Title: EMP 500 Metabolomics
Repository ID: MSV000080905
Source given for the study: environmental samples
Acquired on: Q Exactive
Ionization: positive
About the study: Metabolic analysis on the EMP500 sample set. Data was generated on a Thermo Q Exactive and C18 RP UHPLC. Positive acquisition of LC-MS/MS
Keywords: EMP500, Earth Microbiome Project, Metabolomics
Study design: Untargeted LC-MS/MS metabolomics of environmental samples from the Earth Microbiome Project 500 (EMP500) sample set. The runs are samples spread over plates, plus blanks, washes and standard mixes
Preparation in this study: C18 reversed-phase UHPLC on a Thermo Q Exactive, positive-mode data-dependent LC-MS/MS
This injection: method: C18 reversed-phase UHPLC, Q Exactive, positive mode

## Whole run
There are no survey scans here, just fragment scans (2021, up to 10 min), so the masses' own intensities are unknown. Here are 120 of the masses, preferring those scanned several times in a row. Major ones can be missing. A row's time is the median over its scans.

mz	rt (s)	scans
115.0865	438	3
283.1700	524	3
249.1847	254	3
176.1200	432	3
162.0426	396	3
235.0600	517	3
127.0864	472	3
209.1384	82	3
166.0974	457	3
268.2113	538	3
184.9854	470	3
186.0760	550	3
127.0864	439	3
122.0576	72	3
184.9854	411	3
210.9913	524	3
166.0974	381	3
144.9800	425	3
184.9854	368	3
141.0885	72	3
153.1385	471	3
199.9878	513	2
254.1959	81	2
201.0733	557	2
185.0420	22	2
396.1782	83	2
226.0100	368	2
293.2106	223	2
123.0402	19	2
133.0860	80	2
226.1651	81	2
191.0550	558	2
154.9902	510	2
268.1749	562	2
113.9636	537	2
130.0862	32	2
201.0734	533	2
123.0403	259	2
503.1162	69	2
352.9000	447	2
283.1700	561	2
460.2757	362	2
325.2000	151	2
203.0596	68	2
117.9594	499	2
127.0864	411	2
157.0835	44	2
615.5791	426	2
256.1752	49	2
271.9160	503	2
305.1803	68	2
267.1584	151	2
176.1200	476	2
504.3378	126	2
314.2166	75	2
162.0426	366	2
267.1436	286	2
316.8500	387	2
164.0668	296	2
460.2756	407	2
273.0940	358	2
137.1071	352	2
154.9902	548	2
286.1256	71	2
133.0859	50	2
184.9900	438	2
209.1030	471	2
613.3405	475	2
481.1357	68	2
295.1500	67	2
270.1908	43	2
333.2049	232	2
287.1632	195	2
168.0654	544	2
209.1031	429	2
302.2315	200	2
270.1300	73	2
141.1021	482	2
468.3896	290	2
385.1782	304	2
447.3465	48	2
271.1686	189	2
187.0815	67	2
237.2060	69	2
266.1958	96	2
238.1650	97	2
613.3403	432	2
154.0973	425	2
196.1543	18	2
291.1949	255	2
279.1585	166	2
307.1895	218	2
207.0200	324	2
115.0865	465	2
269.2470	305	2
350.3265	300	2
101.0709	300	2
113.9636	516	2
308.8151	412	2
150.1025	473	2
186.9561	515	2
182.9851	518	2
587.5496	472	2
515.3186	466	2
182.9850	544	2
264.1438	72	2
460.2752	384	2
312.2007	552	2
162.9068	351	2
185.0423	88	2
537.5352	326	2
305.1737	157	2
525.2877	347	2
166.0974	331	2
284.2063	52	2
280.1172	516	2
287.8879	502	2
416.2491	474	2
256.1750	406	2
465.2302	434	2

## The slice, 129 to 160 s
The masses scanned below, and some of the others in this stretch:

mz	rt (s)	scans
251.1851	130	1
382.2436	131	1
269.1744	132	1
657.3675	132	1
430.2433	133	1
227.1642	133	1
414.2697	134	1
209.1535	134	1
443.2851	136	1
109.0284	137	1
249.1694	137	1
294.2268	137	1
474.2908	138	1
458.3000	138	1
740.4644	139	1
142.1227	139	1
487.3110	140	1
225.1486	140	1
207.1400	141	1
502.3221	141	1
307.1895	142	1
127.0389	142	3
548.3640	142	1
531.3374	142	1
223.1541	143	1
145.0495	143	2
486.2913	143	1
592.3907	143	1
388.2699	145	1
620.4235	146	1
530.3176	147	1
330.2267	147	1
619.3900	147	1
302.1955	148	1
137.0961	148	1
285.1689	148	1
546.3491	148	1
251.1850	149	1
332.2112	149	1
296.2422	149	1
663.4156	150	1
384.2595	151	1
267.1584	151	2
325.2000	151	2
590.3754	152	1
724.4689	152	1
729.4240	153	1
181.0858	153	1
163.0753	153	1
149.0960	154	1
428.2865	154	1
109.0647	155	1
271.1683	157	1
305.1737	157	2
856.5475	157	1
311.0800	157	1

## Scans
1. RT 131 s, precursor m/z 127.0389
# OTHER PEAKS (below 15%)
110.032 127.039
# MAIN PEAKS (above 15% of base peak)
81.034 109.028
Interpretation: Peaks explained: 109.028 C6H5O2+, 81.034 C5H5O+. Composition C6H7O3+; not identified further. Confidence 1.00.

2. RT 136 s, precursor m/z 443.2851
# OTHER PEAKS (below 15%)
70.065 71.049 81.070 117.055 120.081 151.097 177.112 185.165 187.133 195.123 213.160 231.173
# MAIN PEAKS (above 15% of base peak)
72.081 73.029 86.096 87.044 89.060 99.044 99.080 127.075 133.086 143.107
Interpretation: Likely formula C21H38N4O6 ([M+H]+, ion C21H39N4O6+). A better scan would help confirm this. Confidence 0.81.

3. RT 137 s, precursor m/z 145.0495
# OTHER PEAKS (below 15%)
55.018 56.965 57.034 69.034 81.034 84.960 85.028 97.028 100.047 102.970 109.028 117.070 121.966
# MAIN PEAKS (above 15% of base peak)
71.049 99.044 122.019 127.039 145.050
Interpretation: Peaks explained: 127.039 C6H7O3+, 99.044 C5H7O2+, 85.028 C4H5O2+, 71.049 C4H7O+. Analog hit: Monomethyl glutaric acid | COC(=O)CCCC(=O)O | [M+H-H2O]+ | delta +15.9949 | +O. That gives C6H9O4+. The formula is firmer than the structure.

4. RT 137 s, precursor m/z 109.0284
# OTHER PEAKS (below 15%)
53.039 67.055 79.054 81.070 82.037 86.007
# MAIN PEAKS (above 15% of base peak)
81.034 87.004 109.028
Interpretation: Peaks explained: 81.034 C5H5O+, 53.039 C4H5+. Composition C6H5O2+; not identified further. Confidence 1.00.
Structure candidates, most likely first: 1,4-benzoquinone, O=C1C=CC(=O)C=C1 as [M+H]+ (27%) | 5-Hydroxymethyl-2-furancarboxaldehyde, O=Cc1ccc(CO)o1 as [M+H-H2O]+ (10%) | 1,2-Benzoquinone, O=C1C=CC=CC1=O as [M+H]+ (6%) | none of these (57%)

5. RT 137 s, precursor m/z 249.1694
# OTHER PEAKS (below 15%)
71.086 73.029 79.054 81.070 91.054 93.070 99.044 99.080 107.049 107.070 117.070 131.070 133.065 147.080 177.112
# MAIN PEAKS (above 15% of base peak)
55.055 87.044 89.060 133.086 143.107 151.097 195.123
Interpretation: Fragments: 143.107 C8H15O2+, 89.060 C4H9O2+. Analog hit: Tetraethyleneglycol monobutyl ether | CCCCOCCOCCOCCOCCO | [M+H]+ | delta -2.0157 | -H2. Formula C12H24O5, [M+H]+. The scaffold is a hypothesis.

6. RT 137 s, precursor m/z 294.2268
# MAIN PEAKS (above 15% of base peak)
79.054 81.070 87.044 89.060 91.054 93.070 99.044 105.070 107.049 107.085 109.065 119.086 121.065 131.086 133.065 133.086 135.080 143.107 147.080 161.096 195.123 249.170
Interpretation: Likely formula C14H28O5 ([M+NH4]+, ion C14H32NO5+). Confidence 0.78.
Structure candidates for C14H28O5 [M+NH4]+, most likely first: 2-[2-[2-(2-cyclohexyloxyethoxy)ethoxy]ethoxy]ethanol, OCCOCCOCCOCCOC1CCCCC1 (34%) | none of these (66%)

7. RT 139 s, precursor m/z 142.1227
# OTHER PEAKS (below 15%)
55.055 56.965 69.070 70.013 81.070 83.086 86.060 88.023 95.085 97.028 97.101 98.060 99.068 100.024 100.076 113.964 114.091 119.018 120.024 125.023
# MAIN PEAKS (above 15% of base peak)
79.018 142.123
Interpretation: Composition C8H16NO+; not identified further. A better scan would help confirm this.

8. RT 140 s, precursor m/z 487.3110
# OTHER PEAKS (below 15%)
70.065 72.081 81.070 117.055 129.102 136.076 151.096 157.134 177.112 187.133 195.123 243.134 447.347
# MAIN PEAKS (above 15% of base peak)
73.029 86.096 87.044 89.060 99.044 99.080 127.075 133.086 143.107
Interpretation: Small ions: 99.080 C6H11O+, 99.044 C5H7O2+, 89.060 C4H9O2+, 87.044 C4H7O2+, 86.096 C5H12N+.

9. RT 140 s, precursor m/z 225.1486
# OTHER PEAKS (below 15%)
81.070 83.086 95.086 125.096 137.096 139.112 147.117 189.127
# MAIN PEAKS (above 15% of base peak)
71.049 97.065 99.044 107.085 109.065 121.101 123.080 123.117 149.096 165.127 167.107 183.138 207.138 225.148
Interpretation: Composition C13H21O3+; not identified further. Confidence 1.00.

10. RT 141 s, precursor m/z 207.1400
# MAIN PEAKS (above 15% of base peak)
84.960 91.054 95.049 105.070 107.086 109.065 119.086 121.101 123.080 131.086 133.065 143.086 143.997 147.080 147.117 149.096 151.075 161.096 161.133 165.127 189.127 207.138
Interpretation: Small ions: 161.133 C12H17+, 131.086 C10H11+, 119.086 C9H11+, 109.065 C7H9O+, 91.054 C7H7+.

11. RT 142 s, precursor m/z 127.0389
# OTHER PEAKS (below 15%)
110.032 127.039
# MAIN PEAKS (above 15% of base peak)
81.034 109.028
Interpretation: Assigned ions: 109.028 C6H5O2+, 81.034 C5H5O+. Composition C6H7O3+; not identified further. Confidence 1.00.

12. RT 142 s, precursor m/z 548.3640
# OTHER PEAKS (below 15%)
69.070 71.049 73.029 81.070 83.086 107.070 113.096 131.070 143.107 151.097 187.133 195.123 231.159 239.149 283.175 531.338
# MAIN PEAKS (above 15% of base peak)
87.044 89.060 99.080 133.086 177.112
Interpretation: Likely formula C24H50O12 ([M+NH4]+, ion C24H54NO12+). Confidence 0.99. Likely class: Organooxygen compounds.

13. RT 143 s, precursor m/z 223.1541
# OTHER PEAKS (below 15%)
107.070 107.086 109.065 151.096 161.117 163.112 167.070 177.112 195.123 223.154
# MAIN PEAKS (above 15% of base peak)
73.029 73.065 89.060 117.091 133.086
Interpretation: Tentatively 3,6,9,12-Tetraoxatetradecan-1-ol, CCOCCOCCOCCOCCO or a related isomer (C10H22O5, [M+H]+). Confidence 0.52. Likely class: Organooxygen compounds.
Structure candidates for C10H22O5 [M+H]+, most likely first: 3,6,9,12-Tetraoxatetradecan-1-ol, CCOCCOCCOCCOCCO (46%) | none of these (54%)

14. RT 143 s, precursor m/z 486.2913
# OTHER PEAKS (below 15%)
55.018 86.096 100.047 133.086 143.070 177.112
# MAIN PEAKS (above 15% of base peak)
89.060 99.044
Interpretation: [M+NH4]+ of C21H40O11; best candidate, uncertain: C=CC(=O)OCCOCCOCCOCCOCCOCCOCCOCCOCCO. Confidence 0.66. Likely class: Carboxylic acids and derivatives.
Structure candidates for C21H40O11 [M+NH4]+, most likely first: C=CC(=O)OCCOCCOCCOCCOCCOCCOCCOCCOCCO (66%) | COC=C(C)C(=O)OCCOCCOCCOCCOCCOCCOCCOCCO (6%) | none of these (28%)

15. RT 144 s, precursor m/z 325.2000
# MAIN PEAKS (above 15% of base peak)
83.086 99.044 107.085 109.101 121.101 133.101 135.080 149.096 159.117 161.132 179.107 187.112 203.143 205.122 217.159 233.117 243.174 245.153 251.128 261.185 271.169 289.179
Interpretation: Composition C18H29O5+; not identified further. Confidence 1.00.

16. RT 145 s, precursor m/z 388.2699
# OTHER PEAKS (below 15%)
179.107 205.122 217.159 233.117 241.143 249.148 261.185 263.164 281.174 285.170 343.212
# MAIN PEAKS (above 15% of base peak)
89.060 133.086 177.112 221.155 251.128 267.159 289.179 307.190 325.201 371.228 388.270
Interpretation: Likely formula C20H34O6 ([M+NH4]+, ion C20H38NO6+). A better scan would help confirm this. Confidence 0.73.

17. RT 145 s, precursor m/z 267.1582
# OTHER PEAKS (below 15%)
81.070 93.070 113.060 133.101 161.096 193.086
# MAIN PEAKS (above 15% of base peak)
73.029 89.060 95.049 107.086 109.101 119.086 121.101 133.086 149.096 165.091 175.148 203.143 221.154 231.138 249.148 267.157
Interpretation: Composition C15H23O4+; not identified further. Confidence 1.00. Likely class: Prenol lipids.

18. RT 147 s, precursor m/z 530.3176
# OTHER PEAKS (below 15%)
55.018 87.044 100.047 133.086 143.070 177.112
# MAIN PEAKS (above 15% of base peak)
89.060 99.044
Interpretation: [M+NH4]+ of C23H44O12; best candidate, uncertain: C=CC(=O)OCCOCCOCCOCCOCCOCCOCCOCCOCCOCCO. Confidence 0.64. Likely class: Carboxylic acids and derivatives.
Structure candidates for C23H44O12 [M+NH4]+, most likely first: C=CC(=O)OCCOCCOCCOCCOCCOCCOCCOCCOCCOCCO (64%) | none of these (36%)

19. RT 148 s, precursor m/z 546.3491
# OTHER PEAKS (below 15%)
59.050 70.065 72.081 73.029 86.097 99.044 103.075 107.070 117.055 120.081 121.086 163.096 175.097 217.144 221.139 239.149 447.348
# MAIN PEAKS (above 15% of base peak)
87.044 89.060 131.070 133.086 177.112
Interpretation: Fragments: 177.112 C8H17O4+, 131.070 C6H11O3+, 89.060 C4H9O2+, 87.044 C4H7O2+. Likely formula C24H48O12 ([M+NH4]+, ion C24H52NO12+). Confidence 0.86.
Structure candidates, most likely first: C=COCCOCCOCCOCCOCCOCCOCCOCCOCCOCCOCCO as [M+NH4]+ (32%) | C1COCCOCCOCCOCCOCCOCCOCCOCCOCCOCCOCCO1 as [M+NH4]+ (7%) | NCCOCCOCCOCCOCCOCCOCCOCCOCCOCCOCCOCCO as [M+H]+ (5%) | C=CCOCC(O)COCCOCCOCCOCCOCCOCCOCCOCCOCCO as [M+NH4]+ (in silico) (3%) | none of these (53%)

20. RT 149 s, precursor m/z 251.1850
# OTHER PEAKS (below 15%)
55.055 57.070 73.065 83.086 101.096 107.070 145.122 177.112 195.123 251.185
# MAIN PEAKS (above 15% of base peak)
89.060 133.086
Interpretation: Fragment formulas: 101.096 C6H13O+, 89.060 C4H9O2+, 57.070 C4H9+. Level 2: Tetraethyleneglycol monobutyl ether | C12H26O5 | [M+H]+ | CCCCOCCOCCOCCOCCO

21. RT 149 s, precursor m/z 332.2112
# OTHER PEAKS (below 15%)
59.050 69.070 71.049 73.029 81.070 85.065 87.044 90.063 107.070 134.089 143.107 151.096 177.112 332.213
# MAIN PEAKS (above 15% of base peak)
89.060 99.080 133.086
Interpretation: Small ions: 99.080 C6H11O+, 89.060 C4H9O2+, 87.044 C4H7O2+, 81.070 C6H9+, 73.029 C3H5O2+.

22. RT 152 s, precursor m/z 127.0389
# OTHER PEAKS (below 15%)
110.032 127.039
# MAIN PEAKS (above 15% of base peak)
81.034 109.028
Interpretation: Fragments: 109.028 C6H5O2+, 81.034 C5H5O+. Composition C6H7O3+; not identified further. Confidence 1.00.

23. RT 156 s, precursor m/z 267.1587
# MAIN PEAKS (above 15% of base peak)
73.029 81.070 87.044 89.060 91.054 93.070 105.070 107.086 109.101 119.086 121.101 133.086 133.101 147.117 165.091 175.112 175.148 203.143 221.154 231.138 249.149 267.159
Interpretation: Composition C15H23O4+; not identified further. Confidence 1.00.

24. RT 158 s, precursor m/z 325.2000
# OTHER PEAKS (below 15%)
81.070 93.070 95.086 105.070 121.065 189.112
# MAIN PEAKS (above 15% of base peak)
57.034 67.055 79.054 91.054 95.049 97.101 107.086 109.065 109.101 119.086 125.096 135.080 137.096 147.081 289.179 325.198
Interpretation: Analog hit: FA 18:3;O2 | [M+H-H2O]+ | delta +31.9898 | +O2. That gives C18H29O5+. Treat the relationship as a lead only.

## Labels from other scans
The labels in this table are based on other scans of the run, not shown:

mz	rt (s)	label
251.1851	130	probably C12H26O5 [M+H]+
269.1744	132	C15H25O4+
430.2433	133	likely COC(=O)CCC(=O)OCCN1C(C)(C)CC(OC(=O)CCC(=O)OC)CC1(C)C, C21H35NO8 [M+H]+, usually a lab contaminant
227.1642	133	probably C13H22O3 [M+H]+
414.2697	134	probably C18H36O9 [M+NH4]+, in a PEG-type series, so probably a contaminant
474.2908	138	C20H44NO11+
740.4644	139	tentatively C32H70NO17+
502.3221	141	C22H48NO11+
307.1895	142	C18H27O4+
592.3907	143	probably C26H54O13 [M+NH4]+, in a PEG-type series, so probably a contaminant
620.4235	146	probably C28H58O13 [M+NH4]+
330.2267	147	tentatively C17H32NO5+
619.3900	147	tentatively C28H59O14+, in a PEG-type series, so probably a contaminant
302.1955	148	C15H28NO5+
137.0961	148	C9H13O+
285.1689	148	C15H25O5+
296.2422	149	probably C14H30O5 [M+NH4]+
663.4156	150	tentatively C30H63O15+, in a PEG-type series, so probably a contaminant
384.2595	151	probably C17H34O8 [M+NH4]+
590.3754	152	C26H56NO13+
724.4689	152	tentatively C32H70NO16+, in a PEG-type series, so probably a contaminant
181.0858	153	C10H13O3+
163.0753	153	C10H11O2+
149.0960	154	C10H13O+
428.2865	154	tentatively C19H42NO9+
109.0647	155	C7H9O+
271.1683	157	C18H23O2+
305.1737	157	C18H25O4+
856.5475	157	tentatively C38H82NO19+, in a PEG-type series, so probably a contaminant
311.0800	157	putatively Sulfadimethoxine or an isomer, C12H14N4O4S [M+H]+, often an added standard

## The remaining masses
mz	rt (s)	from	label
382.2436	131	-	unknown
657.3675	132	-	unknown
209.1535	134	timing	probably [M+H-H2O]+ of the molecule that gives 227.1642 (C13H22O3)
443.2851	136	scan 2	probably C21H38N4O6 [M+H]+
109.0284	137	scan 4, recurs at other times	C6H5O2+ (perhaps background, or a peak's tail)
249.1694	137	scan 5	probably C12H24O5 [M+H]+
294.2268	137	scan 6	probably C14H28O5 [M+NH4]+
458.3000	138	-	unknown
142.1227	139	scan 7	probably C8H16NO+
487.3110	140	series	likely a PEG-type polymer or detergent, one of a series with steps of C2H4O
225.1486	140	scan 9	C13H21O3+
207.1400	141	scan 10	unknown
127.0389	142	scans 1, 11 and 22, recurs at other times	C6H7O3+ (perhaps background, or a peak's tail)
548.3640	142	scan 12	probably C24H50O12 [M+NH4]+, in a PEG-type series, so probably a contaminant
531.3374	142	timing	probably [M+H]+ of the molecule that gives 548.3640 (C24H50O12), in a PEG-type series, so probably a contaminant
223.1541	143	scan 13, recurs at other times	tentatively 3,6,9,12-Tetraoxatetradecan-1-ol or an isomer, C10H22O5 [M+H]+, usually a lab contaminant (perhaps background, or a peak's tail)
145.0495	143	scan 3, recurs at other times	C6H9O4+ (perhaps background, or a peak's tail)
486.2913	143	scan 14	tentatively C=CC(=O)OCCOCCOCCOCCOCCOCCOCCOCCOCCO, C21H40O11 [M+NH4]+, usually a lab contaminant
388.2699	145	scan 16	probably C20H34O6 [M+NH4]+
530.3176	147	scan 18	tentatively C=CC(=O)OCCOCCOCCOCCOCCOCCOCCOCCOCCOCCO, C23H44O12 [M+NH4]+, usually a lab contaminant
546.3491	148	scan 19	probably C24H48O12 [M+NH4]+
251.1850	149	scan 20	putatively Tetraethyleneglycol monobutyl ether, C12H26O5 [M+H]+, usually a lab contaminant
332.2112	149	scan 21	unknown
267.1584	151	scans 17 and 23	C15H23O4+
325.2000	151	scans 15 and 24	C18H29O5+
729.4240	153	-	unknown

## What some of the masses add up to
- At 133 s, 2 masses probably come from one molecule, C13H22O3: 227.1642 [M+H]+ and 209.1535 [M+H-H2O]+.
- At 142 s, 2 masses probably come from one molecule, C24H50O12, in a PEG-type series, so probably a contaminant: 548.3640 [M+NH4]+ and 531.3374 [M+H]+.